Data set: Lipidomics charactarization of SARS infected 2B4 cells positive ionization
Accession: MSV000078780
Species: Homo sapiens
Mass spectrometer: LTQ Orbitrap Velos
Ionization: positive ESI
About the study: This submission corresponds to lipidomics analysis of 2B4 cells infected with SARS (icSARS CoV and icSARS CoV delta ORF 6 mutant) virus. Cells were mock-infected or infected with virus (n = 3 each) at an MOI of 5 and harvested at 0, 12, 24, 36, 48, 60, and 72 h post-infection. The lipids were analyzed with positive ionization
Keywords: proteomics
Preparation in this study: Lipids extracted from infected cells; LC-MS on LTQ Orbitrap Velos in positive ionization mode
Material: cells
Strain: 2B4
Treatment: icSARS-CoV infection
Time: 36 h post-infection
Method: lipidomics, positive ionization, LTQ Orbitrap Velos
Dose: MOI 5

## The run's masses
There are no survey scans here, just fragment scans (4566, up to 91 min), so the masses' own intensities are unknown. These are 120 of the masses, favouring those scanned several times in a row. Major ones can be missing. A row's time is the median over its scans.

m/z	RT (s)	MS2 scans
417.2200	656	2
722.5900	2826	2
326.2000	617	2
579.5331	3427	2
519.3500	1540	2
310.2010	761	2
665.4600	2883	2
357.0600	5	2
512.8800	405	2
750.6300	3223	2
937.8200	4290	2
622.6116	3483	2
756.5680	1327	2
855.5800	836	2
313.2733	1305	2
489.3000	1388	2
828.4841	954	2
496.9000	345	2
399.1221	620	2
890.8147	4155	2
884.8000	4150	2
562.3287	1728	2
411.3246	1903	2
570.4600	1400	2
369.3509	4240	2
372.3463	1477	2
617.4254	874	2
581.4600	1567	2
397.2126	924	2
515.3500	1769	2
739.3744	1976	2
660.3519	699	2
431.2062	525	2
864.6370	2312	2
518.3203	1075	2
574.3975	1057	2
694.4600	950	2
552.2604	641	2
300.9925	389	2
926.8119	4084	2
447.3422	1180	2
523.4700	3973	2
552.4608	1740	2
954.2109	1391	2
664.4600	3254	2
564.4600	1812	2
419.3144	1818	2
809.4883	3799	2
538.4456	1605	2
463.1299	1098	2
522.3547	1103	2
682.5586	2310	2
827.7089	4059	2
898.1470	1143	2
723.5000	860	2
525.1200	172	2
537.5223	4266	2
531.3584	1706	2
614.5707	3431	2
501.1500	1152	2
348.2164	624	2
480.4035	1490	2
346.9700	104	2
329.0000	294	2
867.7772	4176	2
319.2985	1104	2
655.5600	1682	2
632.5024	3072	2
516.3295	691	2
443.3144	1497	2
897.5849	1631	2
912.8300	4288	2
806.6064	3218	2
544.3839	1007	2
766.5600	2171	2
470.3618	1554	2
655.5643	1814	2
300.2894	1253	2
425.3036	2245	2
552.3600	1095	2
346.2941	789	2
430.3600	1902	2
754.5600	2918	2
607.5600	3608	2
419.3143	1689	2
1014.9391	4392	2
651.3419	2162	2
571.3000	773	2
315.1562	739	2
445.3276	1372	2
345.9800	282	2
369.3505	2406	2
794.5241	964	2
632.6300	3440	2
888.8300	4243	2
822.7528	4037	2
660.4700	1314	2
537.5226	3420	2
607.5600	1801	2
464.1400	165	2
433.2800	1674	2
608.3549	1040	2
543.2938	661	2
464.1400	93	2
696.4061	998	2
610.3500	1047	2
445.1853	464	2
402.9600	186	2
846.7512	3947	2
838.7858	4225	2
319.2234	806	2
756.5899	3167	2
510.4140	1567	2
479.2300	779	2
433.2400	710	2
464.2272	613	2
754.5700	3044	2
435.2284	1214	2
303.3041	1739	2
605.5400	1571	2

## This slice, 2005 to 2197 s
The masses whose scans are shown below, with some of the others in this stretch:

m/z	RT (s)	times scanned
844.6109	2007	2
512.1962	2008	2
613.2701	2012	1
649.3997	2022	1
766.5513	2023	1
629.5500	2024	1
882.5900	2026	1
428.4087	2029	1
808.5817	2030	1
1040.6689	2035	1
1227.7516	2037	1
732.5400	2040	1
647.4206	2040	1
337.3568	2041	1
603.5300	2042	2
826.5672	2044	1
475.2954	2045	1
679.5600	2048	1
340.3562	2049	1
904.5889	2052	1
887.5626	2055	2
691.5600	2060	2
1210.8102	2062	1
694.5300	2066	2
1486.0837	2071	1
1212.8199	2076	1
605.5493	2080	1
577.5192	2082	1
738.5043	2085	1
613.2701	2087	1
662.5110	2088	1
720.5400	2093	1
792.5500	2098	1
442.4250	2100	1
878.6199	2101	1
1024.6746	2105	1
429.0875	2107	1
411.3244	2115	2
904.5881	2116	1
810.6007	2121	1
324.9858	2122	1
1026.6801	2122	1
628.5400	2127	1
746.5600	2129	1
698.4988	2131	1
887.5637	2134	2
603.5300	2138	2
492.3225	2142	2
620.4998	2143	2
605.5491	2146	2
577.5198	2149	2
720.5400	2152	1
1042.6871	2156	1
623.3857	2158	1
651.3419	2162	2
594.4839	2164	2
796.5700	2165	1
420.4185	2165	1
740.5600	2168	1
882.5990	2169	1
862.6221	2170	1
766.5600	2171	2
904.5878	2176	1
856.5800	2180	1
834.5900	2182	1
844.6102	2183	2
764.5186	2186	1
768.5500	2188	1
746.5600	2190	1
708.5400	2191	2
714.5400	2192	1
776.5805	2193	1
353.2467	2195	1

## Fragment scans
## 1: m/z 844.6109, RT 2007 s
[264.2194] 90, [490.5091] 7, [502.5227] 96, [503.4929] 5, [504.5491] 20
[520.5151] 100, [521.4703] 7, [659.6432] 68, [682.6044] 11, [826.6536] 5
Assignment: The ion is C46H86NO12+. A better scan would help confirm this.

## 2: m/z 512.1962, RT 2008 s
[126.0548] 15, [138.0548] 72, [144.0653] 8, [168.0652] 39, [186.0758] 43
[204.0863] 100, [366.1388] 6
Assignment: [M+H-H2O]+ of C20H35NO15; a weak lead is globo-H, CC(=O)NC1C(O)OC(CO)C(O)C1OC1OC(CO)C(O)C(O)C1OC1OC(C)C(O)C(O)C1O or something close to it. Class: Organooxygen compounds.
Peak formulas, by exact mass: 366.1388: C14H24NO10+ loss of C6H10O4 | 204.0863: C8H14NO5+ | 186.0758: C8H12NO4+ | 168.0652: C8H10NO3+ | 144.0653: C6H10NO3+ | 138.0548: C7H8NO2+ | 126.0548: C6H8NO2+
Candidates for C20H35NO15 [M+H-H2O]+, with the chance of each: globo-H, CC(=O)NC1C(O)OC(CO)C(O)C1OC1OC(CO)C(O)C(O)C1OC1OC(C)C(O)C(O)C1O: 0.27 | Glycan Le-X Trisaccharide, CC(=O)NC1C(O)OC(CO)C(OC2OC(CO)C(O)C(O)C2O)C1OC1OC(C)C(O)C(O)C1O: 0.08 | Glycan Le-A Trisaccharide, CC(=O)NC1C(O)OC(CO)C(OC2OC(C)C(O)C(O)C2O)C1OC1OC(CO)C(O)C(O)C1O: 0.06 | other: 0.59

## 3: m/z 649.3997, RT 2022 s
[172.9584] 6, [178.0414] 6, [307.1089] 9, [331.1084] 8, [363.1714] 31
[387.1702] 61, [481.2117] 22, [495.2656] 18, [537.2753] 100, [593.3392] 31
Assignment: Precursor loses C4H8 to 593.3392. Formula candidates: C40H58O5P+, score 0.32. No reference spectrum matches.

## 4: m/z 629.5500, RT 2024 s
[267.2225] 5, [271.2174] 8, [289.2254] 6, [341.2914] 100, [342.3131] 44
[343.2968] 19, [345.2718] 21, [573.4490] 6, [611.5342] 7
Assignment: Tentative composition C41H73O4+. Some main peaks are unassigned, so the spectrum may be mixed.

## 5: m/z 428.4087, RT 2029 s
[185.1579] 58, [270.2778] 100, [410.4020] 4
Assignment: Tentative composition C26H54NO3+. A better scan would help confirm this.
Peak formulas, by exact mass: 270.2778: C17H36NO+ loss of C9H18O2

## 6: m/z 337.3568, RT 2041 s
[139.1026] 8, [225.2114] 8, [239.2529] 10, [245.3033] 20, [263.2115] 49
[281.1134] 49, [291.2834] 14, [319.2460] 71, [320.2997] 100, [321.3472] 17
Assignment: Tentative composition C22H45N2+. Some main peaks are unassigned, so the spectrum may be mixed.

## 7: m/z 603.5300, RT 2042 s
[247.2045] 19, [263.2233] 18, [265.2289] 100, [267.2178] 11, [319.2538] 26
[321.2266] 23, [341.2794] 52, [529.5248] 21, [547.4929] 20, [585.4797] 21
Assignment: The ion is C39H71O4+. A better scan would help confirm this. Some main peaks are unassigned, so the spectrum may be mixed.

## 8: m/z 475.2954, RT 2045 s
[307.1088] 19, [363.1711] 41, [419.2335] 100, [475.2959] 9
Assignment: Tentatively bis(2,4-ditert-butylphenyl) hydrogen phosphate, CC(C)(C)c1ccc(OP(=O)(O)Oc2ccc(C(C)(C)C)cc2C(C)(C)C)c(C(C)(C)C)c1 (C28H43O4P, [M+H]+). Class: Organic phosphoric acids and derivatives. A better scan would help confirm this.
Peak formulas, by exact mass: 475.2959: C28H44O4P+ (precursor) | 419.2335: C24H36O4P+ loss of C4H8 | 363.1711: C20H28O4P+ loss of C8H16 | 307.1088: C16H20O4P+ loss of C12H24
Candidates for C28H43O4P [M+H]+, with the chance of each: bis(2,4-ditert-butylphenyl) hydrogen phosphate, CC(C)(C)c1ccc(OP(=O)(O)Oc2ccc(C(C)(C)C)cc2C(C)(C)C)c(C(C)(C)C)c1: 0.54 | other: 0.46

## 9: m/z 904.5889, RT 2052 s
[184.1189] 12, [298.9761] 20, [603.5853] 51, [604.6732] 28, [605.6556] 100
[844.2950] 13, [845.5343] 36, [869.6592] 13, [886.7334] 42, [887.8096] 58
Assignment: Tentative composition C47H87NO13P+.

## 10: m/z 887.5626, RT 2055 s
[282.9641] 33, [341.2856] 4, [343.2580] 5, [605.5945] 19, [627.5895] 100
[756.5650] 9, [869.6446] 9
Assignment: Ion C45H85NaO13P+, likely [M+Na]+ of C45H85O13P; structure open. Class: Glycerophospholipids. A better scan would help confirm this.
Peak formulas, by exact mass: 627.5895: C39H79O5+

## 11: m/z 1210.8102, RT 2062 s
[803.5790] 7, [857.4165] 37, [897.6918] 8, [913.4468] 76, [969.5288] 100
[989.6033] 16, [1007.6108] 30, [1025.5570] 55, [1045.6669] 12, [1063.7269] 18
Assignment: Tentative composition C61H109N11NaO12+. A better scan would help confirm this.

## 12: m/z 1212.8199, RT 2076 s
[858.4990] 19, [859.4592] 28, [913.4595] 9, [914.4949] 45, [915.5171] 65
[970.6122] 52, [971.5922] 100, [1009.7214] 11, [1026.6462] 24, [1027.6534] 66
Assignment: Tentative composition C61H109N11NaO12+. The selected precursor is its M+2 isotope peak.

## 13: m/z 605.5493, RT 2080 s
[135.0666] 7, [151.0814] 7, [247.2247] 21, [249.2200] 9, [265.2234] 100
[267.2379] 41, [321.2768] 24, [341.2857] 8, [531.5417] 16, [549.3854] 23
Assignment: The ion is C39H73O4+. A better scan would help confirm this.

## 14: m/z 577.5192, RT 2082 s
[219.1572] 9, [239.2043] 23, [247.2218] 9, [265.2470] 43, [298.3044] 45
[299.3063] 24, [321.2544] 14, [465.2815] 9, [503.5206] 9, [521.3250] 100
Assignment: Tentative composition C37H69O4+. A better scan would help confirm this. Some main peaks are unassigned, so the spectrum may be mixed.

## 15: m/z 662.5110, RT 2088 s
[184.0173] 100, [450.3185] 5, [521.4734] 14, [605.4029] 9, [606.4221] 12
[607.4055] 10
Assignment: Tentative composition C36H73NO7P+. A better scan would help confirm this.

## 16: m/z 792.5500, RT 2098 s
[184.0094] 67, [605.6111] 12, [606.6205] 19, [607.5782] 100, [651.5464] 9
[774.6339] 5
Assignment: Tentative composition C45H79NO8P+. A better scan would help confirm this.
Peak formulas, by exact mass: 651.5464: C40H76O4P+ loss of C5H3NO4 | 607.5782: C43H75O+ loss of C2H4NO7P

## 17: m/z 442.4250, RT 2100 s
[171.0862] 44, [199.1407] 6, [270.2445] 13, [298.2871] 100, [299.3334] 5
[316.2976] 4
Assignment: The ion is C27H56NO3+. A better scan would help confirm this.

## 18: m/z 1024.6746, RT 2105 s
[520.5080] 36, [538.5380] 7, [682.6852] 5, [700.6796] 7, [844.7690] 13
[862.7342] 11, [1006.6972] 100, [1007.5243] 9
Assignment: Tentative composition C52H98NO18+. Some main peaks are unassigned, so the spectrum may be mixed.

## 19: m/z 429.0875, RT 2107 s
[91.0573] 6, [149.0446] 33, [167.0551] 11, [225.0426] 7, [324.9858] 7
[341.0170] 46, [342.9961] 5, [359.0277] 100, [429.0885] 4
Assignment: Reads as siloxane background ion.

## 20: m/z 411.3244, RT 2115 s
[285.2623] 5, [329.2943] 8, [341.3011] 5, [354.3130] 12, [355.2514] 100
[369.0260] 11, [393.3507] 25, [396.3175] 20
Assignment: Tentative composition C28H43O2+. A better scan would help confirm this. Some main peaks are unassigned, so the spectrum may be mixed.

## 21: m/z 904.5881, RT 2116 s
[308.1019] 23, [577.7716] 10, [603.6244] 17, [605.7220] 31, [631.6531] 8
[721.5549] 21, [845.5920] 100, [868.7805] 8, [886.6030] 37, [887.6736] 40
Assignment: Tentative composition C47H87NO13P+.
Peak formulas, by exact mass: 845.5920: C46H86O11P+ loss of CHNO2

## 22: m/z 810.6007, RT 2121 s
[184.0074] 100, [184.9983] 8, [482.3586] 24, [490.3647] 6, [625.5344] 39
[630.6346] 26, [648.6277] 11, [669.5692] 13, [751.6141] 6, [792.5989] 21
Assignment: Tentative composition C46H85NO8P+.
Peak formulas, by exact mass: 648.6277: C42H82NO3+ loss of C4H3O5P | 490.3647: C26H53NO5P+ | 482.3586: C24H53NO6P+

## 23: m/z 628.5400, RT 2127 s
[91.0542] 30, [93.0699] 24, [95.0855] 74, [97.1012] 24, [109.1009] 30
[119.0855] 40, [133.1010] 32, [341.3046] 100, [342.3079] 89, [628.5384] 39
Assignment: By mass alone: 133.1010 C10H13+, 119.0855 C9H11+, 109.1009 C8H13+, 97.1012 C7H13+, 95.0855 C7H11+, 93.0699 C7H9+, 91.0542 C7H7+. Commonly read as 91.0542 (benzyl or tropylium), though other structures fit. Formula: undetermined. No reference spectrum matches.

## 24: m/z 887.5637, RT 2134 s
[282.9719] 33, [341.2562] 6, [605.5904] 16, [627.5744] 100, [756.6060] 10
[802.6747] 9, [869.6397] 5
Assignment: Tentative composition C47H84O13P+. A better scan would help confirm this.

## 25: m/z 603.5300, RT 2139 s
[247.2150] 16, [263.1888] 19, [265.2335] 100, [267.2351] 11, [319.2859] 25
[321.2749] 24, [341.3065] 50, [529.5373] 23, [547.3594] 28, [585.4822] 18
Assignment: The ion is C39H71O4+. A better scan would help confirm this. Some main peaks are unassigned, so the spectrum may be mixed.

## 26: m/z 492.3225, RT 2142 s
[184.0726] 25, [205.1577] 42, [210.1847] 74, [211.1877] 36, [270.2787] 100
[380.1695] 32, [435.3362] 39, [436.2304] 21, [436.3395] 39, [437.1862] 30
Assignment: Tentative composition C28H47NO4P+. This ion alone may not settle the call.
Peak formulas, by exact mass: 270.2787: C17H36NO+ | 210.1847: C13H24NO+ | 205.1577: C14H21O+ | 184.0726: C5H15NO4P+

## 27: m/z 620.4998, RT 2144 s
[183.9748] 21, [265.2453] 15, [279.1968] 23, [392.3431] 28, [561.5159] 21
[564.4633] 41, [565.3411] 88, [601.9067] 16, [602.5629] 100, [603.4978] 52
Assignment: The ion is C34H71NO6P+. A better scan would help confirm this.

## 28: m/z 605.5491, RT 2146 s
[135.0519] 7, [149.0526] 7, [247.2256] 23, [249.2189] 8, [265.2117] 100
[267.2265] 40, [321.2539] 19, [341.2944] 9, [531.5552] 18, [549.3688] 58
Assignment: The ion is C39H73O4+. A better scan would help confirm this. Some main peaks are unassigned, so the spectrum may be mixed.

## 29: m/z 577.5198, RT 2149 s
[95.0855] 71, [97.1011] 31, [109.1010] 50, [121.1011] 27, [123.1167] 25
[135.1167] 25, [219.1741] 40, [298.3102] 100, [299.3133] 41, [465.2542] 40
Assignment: Tentative composition C37H69O4+.
Peak formulas, by exact mass: 219.1741: C15H23O+ | 135.1167: C10H15+ | 123.1167: C9H15+ | 121.1011: C9H13+ | 109.1010: C8H13+ | 97.1011: C7H13+ | 95.0855: C7H11+

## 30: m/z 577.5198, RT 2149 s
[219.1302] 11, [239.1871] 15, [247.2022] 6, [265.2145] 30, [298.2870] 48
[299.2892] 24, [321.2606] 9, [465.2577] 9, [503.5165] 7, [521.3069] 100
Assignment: Tentative composition C37H69O4+. A better scan would help confirm this.

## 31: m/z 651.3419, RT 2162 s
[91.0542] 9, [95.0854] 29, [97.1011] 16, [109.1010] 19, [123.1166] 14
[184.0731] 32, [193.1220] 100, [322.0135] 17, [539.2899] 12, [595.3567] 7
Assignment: By mass alone: 123.1166 C9H15+, 109.1010 C8H13+, 97.1011 C7H13+, 95.0854 C7H11+, 91.0542 C7H7+. Formula: undetermined. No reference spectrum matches.

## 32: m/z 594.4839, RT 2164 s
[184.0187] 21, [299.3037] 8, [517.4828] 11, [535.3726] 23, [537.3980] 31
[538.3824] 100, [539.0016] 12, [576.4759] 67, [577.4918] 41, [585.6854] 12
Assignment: The ion is C32H69NO6P+. A better scan would help confirm this. Some main peaks are unassigned, so the spectrum may be mixed.

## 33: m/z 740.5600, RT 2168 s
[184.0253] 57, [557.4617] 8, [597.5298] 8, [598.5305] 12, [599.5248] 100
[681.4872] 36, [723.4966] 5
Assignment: Tentative composition C42H79NO7P+. A better scan would help confirm this.

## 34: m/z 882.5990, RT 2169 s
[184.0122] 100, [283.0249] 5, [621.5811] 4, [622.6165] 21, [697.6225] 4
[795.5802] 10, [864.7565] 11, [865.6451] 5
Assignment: Tentative composition C52H85NO8P+.
Peak formulas, by exact mass: 621.5811: C40H77O4+

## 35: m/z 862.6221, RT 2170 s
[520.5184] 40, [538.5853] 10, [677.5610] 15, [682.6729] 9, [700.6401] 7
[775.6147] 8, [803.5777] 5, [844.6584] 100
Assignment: Tentative composition C46H88NO13+. A better scan would help confirm this. Some main peaks are unassigned, so the spectrum may be mixed.

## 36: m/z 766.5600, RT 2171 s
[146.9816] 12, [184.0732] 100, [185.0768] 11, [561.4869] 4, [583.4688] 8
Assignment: Ion C40H81NO10P+, likely [M+H]+ of C40H80NO10P; structure open.
Peak formulas, by exact mass: 184.0732: C5H15NO4P+

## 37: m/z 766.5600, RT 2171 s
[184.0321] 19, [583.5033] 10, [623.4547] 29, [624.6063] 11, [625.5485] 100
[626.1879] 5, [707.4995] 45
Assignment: Tentative composition C40H81NO10P+. A better scan would help confirm this.

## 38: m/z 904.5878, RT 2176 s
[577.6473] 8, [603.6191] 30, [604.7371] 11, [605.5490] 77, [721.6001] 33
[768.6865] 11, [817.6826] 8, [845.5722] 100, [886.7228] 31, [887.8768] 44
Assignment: Tentative composition C47H87NO13P+. A better scan would help confirm this.
Peak formulas, by exact mass: 845.5722: C45H84NO11P+• | 721.6001: C44H81O7+ loss of C3H6NO6P | 605.5490: C39H73O4+

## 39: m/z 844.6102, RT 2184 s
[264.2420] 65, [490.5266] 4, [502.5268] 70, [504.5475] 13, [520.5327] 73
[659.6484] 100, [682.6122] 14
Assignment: The ion is C46H86NO12+. A better scan would help confirm this.

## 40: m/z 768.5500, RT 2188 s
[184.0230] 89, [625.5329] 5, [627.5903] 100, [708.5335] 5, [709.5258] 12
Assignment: Tentative composition C43H79NO8P+. A better scan would help confirm this.

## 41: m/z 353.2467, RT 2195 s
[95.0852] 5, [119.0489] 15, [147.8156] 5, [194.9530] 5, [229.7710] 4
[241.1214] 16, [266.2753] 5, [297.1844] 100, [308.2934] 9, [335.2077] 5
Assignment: Tentative composition C24H33O2+. A better scan would help confirm this.
Peak formulas, by exact mass: 297.1844: C20H25O2+ loss of C4H8 | 241.1214: C16H17O2+ loss of C8H16 | 119.0489: C8H7O+ | 95.0852: C7H11+

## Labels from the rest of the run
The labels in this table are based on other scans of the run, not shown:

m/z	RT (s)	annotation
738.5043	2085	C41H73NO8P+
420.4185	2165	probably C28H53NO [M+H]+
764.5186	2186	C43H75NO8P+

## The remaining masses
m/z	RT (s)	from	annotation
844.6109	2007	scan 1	probably C46H86NO12+
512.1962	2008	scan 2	tentatively globo-H or an isomer, C20H35NO15 [M+H-H2O]+
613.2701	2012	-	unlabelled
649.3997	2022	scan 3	unlabelled
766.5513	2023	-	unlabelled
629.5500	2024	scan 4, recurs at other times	tentatively C41H73O4+ (the spectrum may be mixed) (perhaps background, or a peak's tail)
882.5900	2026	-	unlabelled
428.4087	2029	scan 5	tentatively C26H54NO3+
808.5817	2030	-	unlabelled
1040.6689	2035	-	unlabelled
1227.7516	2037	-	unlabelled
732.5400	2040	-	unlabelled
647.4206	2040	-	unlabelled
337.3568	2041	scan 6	tentatively C22H45N2+ (the spectrum may be mixed)
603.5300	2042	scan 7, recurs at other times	probably C39H71O4+ (the spectrum may be mixed) (perhaps background, or a peak's tail)
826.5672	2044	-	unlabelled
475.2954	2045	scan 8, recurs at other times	tentatively bis(2,4-ditert-butylphenyl) hydrogen phosphate, C28H43O4P [M+H]+, usually a lab contaminant (perhaps background, or a peak's tail)
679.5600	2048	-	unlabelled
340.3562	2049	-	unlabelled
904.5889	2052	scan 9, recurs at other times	tentatively C47H87NO13P+ (perhaps background, or a peak's tail)
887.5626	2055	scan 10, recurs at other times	probably C45H85O13P [M+Na]+ (perhaps background, or a peak's tail)
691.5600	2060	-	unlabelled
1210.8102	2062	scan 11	tentatively C61H109N11NaO12+
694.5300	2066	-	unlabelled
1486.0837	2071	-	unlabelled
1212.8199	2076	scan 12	perhaps an isotope peak of C61H109N11NaO12+
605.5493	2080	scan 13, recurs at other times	probably C39H73O4+ (perhaps background, or a peak's tail)
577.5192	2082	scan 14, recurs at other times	tentatively C37H69O4+ (the spectrum may be mixed) (perhaps background, or a peak's tail)
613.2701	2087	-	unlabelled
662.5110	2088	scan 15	tentatively C36H73NO7P+
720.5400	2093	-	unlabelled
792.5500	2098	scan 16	tentatively C45H79NO8P+
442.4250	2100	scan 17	probably C27H56NO3+
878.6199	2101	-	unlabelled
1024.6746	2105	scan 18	tentatively C52H98NO18+ (the spectrum may be mixed)
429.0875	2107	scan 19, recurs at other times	probably a siloxane background ion (perhaps background, or a peak's tail)
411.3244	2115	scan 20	tentatively C28H43O2+ (the spectrum may be mixed)
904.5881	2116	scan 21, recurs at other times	tentatively C47H87NO13P+ (perhaps background, or a peak's tail)
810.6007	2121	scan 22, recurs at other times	tentatively C46H85NO8P+ (perhaps background, or a peak's tail)
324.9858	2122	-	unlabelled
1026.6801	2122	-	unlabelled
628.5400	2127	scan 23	unlabelled
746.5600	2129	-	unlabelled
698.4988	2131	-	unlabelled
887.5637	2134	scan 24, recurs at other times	tentatively C47H84O13P+ (perhaps background, or a peak's tail)
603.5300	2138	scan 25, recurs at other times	probably C39H71O4+ (the spectrum may be mixed) (perhaps background, or a peak's tail)
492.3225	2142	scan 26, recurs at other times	tentatively C28H47NO4P+ (perhaps background, or a peak's tail)
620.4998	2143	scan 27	probably C34H71NO6P+
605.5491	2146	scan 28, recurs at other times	probably C39H73O4+ (the spectrum may be mixed) (perhaps background, or a peak's tail)
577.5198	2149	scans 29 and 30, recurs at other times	tentatively C37H69O4+ (perhaps background, or a peak's tail)
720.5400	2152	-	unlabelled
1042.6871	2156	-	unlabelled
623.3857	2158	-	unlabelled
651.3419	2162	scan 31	unlabelled
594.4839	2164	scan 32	probably C32H69NO6P+ (the spectrum may be mixed)
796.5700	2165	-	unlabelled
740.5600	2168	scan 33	tentatively C42H79NO7P+
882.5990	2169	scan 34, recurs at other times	tentatively C52H85NO8P+ (perhaps background, or a peak's tail)
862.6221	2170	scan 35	tentatively C46H88NO13+ (the spectrum may be mixed)
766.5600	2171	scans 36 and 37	probably C40H80NO10P [M+H]+
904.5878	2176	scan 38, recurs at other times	tentatively C47H87NO13P+ (perhaps background, or a peak's tail)
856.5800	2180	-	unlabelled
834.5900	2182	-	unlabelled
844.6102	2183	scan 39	probably C46H86NO12+
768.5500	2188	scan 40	tentatively C43H79NO8P+
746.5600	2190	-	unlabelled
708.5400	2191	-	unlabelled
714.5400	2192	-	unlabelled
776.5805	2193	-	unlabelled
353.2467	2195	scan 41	tentatively C24H33O2+